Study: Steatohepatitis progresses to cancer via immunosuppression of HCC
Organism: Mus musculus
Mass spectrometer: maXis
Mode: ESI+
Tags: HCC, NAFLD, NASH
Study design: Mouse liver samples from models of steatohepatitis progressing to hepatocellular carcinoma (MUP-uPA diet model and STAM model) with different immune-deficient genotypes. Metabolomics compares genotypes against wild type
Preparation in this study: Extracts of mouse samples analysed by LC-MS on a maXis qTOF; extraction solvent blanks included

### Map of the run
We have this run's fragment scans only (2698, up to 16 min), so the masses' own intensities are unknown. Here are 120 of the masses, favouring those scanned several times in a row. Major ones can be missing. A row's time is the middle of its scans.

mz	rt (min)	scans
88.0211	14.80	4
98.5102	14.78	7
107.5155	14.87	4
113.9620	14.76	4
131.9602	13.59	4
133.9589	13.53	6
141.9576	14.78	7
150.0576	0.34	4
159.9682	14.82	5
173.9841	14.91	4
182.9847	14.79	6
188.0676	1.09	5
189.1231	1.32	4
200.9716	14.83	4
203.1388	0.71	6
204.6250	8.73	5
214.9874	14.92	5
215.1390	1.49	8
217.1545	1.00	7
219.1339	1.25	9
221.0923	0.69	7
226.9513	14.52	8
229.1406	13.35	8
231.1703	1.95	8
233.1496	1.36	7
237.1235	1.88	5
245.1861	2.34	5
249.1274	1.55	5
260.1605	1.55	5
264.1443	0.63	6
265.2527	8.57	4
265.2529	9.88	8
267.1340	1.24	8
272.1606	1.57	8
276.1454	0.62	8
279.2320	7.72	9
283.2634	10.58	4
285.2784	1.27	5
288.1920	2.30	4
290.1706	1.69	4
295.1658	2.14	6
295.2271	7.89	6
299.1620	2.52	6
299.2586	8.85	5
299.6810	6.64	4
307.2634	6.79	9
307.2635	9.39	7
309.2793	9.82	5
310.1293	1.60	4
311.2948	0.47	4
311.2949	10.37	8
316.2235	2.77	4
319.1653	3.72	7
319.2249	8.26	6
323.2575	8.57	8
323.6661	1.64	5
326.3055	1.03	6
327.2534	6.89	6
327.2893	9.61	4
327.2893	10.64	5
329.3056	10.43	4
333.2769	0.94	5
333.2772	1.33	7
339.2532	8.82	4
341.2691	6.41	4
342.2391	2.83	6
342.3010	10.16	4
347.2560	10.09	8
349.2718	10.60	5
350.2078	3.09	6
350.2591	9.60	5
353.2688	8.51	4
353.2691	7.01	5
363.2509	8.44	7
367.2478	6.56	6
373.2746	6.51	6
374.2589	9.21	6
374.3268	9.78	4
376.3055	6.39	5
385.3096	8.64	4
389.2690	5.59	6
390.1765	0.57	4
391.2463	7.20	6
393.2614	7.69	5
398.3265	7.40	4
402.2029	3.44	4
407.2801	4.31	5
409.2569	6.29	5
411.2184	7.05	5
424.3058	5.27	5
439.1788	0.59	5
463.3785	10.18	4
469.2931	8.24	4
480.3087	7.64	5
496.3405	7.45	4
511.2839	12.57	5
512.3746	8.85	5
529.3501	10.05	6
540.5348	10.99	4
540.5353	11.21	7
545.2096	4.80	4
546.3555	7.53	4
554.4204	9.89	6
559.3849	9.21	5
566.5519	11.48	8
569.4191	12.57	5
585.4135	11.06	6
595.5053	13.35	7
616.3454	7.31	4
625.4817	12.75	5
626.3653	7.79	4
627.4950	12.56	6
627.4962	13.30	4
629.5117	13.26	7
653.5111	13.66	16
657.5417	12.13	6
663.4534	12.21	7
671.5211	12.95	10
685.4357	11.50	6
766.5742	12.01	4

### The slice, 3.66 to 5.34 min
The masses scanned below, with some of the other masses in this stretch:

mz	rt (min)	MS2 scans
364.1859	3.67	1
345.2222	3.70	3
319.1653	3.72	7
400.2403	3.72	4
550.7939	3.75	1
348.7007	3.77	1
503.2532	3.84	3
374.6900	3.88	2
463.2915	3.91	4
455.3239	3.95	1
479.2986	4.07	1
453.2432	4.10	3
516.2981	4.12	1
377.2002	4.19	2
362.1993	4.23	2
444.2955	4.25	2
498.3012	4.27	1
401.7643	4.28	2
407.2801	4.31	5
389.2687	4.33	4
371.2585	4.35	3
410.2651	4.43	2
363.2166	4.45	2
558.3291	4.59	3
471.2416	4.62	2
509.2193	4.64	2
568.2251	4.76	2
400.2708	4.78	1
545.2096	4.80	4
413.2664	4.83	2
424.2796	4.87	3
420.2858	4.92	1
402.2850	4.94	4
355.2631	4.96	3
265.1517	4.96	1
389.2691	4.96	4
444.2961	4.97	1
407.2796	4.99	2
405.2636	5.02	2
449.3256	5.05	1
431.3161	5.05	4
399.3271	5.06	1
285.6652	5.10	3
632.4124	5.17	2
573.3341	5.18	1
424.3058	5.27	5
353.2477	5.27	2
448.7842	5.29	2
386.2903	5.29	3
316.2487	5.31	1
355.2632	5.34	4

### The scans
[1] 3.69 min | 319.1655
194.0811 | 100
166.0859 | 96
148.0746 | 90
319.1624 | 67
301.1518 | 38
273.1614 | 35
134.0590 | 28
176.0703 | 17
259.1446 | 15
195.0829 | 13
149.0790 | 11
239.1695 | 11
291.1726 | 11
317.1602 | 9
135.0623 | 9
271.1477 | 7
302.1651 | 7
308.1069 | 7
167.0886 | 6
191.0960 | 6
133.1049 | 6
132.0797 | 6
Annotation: Best ion formula, uncertain: C17H23N2O4+. A better scan would help confirm this. Estimated probability 0.88.
Assigned peaks:
  194.0811 = C10H12NO3+ loss of C7H11NO
  176.0703 = C10H10NO2+ loss of C7H13NO2
  166.0859 = C9H12NO2+ loss of C8H11NO2
  148.0746 = C9H10NO+ loss of C8H13NO3
  134.0590 = C8H8NO+ loss of C9H15NO3
  132.0797 = C9H10N+ loss of C8H13NO4
Structure candidates for C17H22N2O4 [M+H]+, most likely first:
  0.12 CCc1c(Cc2[nH]c(C(=O)O)c(C)c2CC)[nH]c(C(=O)O)c1C
  0.88 not listed

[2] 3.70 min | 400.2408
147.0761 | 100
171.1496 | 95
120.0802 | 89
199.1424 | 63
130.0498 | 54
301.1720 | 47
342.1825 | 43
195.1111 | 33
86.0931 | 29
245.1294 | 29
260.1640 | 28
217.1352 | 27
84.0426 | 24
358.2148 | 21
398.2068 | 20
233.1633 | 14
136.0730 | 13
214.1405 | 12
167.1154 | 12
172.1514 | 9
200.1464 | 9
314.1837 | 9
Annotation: By mass alone: 147.0761 C5H11N2O3+, 130.0498 C5H8NO3+, 120.0802 C8H10N+. Possible markers: 120.0802 (phenylalanine immonium). No confident formula. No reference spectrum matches.

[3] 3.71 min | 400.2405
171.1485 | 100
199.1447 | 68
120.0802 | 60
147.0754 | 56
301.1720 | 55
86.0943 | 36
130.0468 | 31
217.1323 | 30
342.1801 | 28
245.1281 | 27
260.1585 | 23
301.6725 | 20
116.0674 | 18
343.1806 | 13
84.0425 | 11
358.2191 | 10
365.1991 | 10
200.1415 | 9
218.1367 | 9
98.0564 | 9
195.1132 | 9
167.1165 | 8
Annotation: By mass alone: 171.1485 C9H19N2O+, 147.0754 C5H11N2O3+, 120.0802 C8H10N+. Possible markers: 120.0802 (phenylalanine immonium). No confident formula. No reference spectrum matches.

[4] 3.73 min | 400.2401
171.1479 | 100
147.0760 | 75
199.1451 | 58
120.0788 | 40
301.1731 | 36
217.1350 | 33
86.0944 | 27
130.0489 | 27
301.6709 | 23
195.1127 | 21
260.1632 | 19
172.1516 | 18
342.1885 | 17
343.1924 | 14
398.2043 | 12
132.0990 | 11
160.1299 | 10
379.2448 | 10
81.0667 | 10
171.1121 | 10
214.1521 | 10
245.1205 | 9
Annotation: By mass alone: 147.0760 C5H11N2O3+, 130.0489 C5H8NO3+. No confident formula. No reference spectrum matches.

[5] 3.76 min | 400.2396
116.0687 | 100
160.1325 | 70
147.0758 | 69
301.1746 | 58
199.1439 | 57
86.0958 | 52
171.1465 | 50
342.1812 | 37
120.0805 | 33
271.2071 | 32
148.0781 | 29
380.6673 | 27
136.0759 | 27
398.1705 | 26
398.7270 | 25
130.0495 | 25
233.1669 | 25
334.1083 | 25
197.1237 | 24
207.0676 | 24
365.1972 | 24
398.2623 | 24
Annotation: By mass alone: 160.1325 C8H18NO2+, 147.0758 C5H11N2O3+, 136.0759 C8H10NO+, 130.0495 C5H8NO3+, 120.0805 C8H10N+, 86.0958 C5H12N+. Possible markers: 136.0759 (tyrosine immonium), 120.0805 (phenylalanine immonium), 86.0958 (leucine or isoleucine immonium). No confident formula. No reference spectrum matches.

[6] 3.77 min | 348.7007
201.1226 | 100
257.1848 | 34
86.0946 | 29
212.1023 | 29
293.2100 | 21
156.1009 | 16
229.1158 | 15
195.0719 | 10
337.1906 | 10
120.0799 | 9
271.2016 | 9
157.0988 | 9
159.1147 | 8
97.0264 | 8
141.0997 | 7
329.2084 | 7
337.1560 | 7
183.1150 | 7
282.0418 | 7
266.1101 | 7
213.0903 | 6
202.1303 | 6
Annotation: By mass alone: 120.0799 C8H10N+. No confident formula. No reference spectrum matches.

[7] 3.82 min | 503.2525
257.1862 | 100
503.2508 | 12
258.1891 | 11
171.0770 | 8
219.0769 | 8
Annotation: Ion formula C22H39N4O7S+; adduct and structure open. Estimated probability 0.95. Class: Polypeptides.
Assigned peaks:
  503.2508 = precursor
  257.1862 = C13H25N2O3+

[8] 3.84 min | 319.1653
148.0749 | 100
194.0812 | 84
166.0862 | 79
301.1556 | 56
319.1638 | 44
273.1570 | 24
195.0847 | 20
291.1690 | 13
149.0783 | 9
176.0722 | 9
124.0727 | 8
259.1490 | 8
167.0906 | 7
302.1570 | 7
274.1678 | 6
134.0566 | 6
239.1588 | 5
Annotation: Likely formula C17H22N2O4 ([M+H]+, ion C17H23N2O4+). A better scan would help confirm this. Estimated probability 0.77.
Assigned peaks:
  319.1638 = precursor
  291.1690 = C16H23N2O3+ loss of CO
  194.0812 = C10H12NO3+ loss of C7H11NO
  166.0862 = C9H12NO2+ loss of C8H11NO2
  148.0749 = C9H10NO+ loss of C8H13NO3
Structure candidates for C17H22N2O4 [M+H]+, most likely first:
  0.19 CCc1c(Cc2[nH]c(C(=O)O)c(C)c2CC)[nH]c(C(=O)O)c1C
  0.81 not listed

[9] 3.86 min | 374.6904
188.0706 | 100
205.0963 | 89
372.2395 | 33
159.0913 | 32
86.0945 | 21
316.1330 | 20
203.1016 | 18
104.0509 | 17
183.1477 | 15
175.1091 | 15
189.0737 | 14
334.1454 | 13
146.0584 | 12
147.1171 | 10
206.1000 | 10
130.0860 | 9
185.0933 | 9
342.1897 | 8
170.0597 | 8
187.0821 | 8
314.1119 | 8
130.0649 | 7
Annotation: By mass alone: 159.0913 C10H11N2+, 130.0860 C6H12NO2+, 130.0649 C9H8N+. Possible markers: 159.0913 (tryptophan immonium). No confident formula. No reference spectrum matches.

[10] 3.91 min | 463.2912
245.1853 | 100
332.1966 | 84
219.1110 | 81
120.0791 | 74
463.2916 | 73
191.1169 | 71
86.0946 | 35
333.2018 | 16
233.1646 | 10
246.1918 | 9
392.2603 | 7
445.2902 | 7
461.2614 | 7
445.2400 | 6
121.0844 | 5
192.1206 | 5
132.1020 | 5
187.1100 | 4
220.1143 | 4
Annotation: Likely formula C24H38N4O5 ([M+H]+, ion C24H39N4O5+). Estimated probability 0.96. Class: Polypeptides.
Assigned peaks:
  463.2916 = precursor
  332.1966 = C18H26N3O3+ loss of C6H13NO2
  245.1853 = C12H25N2O3+
  233.1646 = C14H21N2O+
  219.1110 = C12H15N2O2+
  191.1169 = C11H15N2O+
  132.1020 = C6H14NO2+
Structure candidates for C24H38N4O5 [M+H]+, most likely first:
  0.14 CC(C)CC(NC(=O)C(CC(C)C)NC(=O)C(Cc1ccccc1)NC(=O)C(C)N)C(=O)O (in silico)
  0.04 CCC(C)C(NC(=O)C(CC(C)C)NC(=O)C(Cc1ccccc1)NC(=O)C(C)N)C(=O)O (in silico)
  0.82 not listed

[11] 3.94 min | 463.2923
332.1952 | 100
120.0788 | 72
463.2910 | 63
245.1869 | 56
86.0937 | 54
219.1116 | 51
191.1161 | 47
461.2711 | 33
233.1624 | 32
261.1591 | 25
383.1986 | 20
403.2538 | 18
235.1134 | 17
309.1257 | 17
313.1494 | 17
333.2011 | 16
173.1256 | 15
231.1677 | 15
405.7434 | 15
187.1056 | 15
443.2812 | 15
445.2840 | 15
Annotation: Best ion formula, uncertain: C24H39N4O5+.

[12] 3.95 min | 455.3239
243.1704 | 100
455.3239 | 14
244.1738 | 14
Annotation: Ion formula C23H43N4O5+; adduct and structure open. Estimated probability 0.99. Class: Polypeptides.
Assigned peaks:
  455.3239 = precursor
  243.1704 = C12H23N2O3+

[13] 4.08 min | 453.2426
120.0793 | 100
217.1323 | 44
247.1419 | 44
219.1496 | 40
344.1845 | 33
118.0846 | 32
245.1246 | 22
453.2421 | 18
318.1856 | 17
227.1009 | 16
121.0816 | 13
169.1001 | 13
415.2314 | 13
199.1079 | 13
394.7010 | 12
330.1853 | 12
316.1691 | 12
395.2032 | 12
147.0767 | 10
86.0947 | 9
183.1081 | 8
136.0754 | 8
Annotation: By mass alone: 169.1001 C13H13+, 136.0754 C8H10NO+. No confident formula. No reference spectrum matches.

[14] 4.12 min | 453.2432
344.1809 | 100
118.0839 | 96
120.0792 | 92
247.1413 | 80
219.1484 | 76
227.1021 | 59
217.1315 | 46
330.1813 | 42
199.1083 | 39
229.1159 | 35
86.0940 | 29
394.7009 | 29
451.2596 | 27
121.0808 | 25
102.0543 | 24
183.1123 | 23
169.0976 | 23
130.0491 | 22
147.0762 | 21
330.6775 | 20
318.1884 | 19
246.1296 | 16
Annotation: By mass alone: 147.0762 C5H11N2O3+, 130.0491 C5H8NO3+, 102.0543 C4H8NO2+. No confident formula. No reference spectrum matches.

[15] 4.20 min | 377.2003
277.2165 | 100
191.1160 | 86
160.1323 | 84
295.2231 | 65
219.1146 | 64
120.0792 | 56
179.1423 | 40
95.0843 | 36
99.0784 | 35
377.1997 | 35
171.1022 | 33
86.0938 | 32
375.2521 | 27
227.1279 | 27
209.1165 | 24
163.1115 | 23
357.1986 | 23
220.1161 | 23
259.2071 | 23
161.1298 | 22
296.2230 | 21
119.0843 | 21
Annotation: By mass alone: 163.1115 C11H15O+. No confident formula. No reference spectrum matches.

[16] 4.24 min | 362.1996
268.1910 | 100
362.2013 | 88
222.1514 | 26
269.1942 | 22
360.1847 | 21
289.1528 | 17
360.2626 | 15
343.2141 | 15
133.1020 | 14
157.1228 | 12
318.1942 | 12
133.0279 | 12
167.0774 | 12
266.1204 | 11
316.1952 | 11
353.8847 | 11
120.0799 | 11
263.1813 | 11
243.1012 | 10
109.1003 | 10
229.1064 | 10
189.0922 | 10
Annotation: By mass alone: 120.0799 C8H10N+, 109.1003 C8H13+. No confident formula. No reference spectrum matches.

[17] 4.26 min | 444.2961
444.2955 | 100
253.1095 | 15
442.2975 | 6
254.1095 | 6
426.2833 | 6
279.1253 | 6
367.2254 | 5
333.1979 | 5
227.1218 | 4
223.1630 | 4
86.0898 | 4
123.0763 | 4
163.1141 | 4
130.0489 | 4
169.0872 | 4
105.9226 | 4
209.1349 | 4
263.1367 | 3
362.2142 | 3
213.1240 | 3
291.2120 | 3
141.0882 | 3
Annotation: Losses from the precursor: H2O to 426.2833. By mass alone: 130.0489 C5H8NO3+. No confident formula. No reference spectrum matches.

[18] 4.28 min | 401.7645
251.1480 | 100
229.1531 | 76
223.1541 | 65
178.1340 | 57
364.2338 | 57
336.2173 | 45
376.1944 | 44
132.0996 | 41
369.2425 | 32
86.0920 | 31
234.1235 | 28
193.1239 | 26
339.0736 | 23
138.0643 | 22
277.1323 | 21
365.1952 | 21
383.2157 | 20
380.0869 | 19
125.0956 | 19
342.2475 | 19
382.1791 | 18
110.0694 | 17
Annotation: By mass alone: 125.0956 C8H13O+. No confident formula. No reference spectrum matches.

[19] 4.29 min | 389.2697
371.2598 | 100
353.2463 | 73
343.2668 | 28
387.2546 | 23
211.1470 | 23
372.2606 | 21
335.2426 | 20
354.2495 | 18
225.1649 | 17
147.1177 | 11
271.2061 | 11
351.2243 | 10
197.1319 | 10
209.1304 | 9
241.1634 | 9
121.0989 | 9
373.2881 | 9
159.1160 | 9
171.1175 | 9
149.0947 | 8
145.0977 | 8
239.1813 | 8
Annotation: Ion formula C24H37O4+; adduct and structure open. A better scan would help confirm this.

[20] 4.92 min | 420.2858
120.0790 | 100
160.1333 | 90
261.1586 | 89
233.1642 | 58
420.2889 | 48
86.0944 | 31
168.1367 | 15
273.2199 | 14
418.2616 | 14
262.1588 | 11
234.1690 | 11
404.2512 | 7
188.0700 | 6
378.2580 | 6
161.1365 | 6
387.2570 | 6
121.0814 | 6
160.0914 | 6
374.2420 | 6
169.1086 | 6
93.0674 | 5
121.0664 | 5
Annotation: Likely formula C23H37N3O4 ([M+H]+, ion C23H38N3O4+). Estimated probability 0.82.
Assigned peaks:
  420.2889 = precursor
  404.2512 = C22H34N3O4+ loss of CH4
  374.2420 = C21H32N3O3+ loss of C2H6O
  273.2199 = C19H29O+ loss of C4H9N3O3
  261.1586 = C15H21N2O2+ loss of C8H17NO2
  233.1642 = C14H21N2O+ loss of C9H17NO3
  188.0700 = C11H10NO2+
  160.1333 = C8H18NO2+
Structure candidates for C23H37N3O4 [M+H]+, most likely first:
  0.09 CCOC(=O)C(NC(=O)C(CC(C)C)NC(=O)C(N)Cc1ccccc1)C(C)CC (in silico)
  0.06 CCOC(=O)C(CC(C)C)NC(=O)C(Cc1ccccc1)NC(=O)C(N)CC(C)C (in silico)
  0.03 CCOC(=O)C(NC(=O)C(Cc1ccccc1)NC(=O)C(N)CC(C)C)C(C)CC (in silico)
  0.82 not listed

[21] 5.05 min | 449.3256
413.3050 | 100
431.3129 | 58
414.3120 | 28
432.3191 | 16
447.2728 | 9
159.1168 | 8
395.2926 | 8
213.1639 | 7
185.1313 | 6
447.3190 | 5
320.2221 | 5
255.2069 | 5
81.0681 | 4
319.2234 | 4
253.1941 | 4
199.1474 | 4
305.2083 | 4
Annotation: Ion formula C27H45O5+; adduct and structure open. Estimated probability 0.99.
Assigned peaks:
  431.3129 = C27H43O4+ loss of H2O
  414.3120 = C27H42O3+•
  413.3050 = C27H41O3+ loss of 2 H2O
  395.2926 = C27H39O2+ loss of 3 H2O
  213.1639 = C16H21+
  199.1474 = C15H19+
  185.1313 = C14H17+
  159.1168 = C12H15+

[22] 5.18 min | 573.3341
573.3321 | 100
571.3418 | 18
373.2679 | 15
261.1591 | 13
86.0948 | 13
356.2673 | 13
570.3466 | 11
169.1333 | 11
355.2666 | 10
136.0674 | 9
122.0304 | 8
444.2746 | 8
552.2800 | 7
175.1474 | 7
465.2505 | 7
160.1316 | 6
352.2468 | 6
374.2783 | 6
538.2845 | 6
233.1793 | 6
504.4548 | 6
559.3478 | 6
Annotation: By mass alone: 169.1333 C9H17N2O+. No confident formula. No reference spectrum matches.

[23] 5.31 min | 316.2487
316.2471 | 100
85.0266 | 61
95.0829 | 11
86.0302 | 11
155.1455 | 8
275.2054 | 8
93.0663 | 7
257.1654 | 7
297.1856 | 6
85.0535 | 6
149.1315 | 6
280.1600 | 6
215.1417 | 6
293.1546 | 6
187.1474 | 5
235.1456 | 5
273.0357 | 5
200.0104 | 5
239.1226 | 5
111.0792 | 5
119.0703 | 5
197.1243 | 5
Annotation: Best ion formula, uncertain: C17H34NO4+.

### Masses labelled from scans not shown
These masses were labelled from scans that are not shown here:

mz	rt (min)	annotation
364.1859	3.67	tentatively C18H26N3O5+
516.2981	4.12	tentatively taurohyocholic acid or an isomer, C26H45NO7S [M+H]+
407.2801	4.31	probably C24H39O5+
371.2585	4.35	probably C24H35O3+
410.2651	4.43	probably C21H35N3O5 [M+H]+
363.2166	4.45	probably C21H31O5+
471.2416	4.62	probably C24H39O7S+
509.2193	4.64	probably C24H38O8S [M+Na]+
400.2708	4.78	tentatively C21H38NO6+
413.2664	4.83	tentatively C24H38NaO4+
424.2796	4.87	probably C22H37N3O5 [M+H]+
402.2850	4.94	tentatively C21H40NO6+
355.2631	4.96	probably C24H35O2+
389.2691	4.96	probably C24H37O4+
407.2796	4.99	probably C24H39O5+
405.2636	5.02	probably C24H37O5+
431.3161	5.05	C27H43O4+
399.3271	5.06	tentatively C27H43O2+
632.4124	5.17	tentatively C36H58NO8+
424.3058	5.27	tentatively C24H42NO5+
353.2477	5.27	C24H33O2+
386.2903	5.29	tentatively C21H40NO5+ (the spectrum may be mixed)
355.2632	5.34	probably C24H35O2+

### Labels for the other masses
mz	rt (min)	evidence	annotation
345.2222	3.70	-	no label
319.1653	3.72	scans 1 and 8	probably C17H22N2O4 [M+H]+
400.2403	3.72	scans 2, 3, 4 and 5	no label
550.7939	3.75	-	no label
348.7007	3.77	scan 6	no label
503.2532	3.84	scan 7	C22H39N4O7S+
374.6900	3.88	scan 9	no label
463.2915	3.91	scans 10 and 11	probably C24H38N4O5 [M+H]+
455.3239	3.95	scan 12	C23H43N4O5+
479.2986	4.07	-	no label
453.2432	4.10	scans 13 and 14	no label
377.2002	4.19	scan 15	no label
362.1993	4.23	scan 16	no label
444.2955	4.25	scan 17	no label
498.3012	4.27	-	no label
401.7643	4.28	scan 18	no label
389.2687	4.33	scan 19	probably C24H37O4+
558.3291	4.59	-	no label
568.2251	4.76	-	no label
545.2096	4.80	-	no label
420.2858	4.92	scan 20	probably C23H37N3O4 [M+H]+
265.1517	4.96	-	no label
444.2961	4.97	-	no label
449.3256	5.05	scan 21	C27H45O5+
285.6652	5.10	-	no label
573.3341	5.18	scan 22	no label
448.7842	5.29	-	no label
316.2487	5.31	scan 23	tentatively C17H34NO4+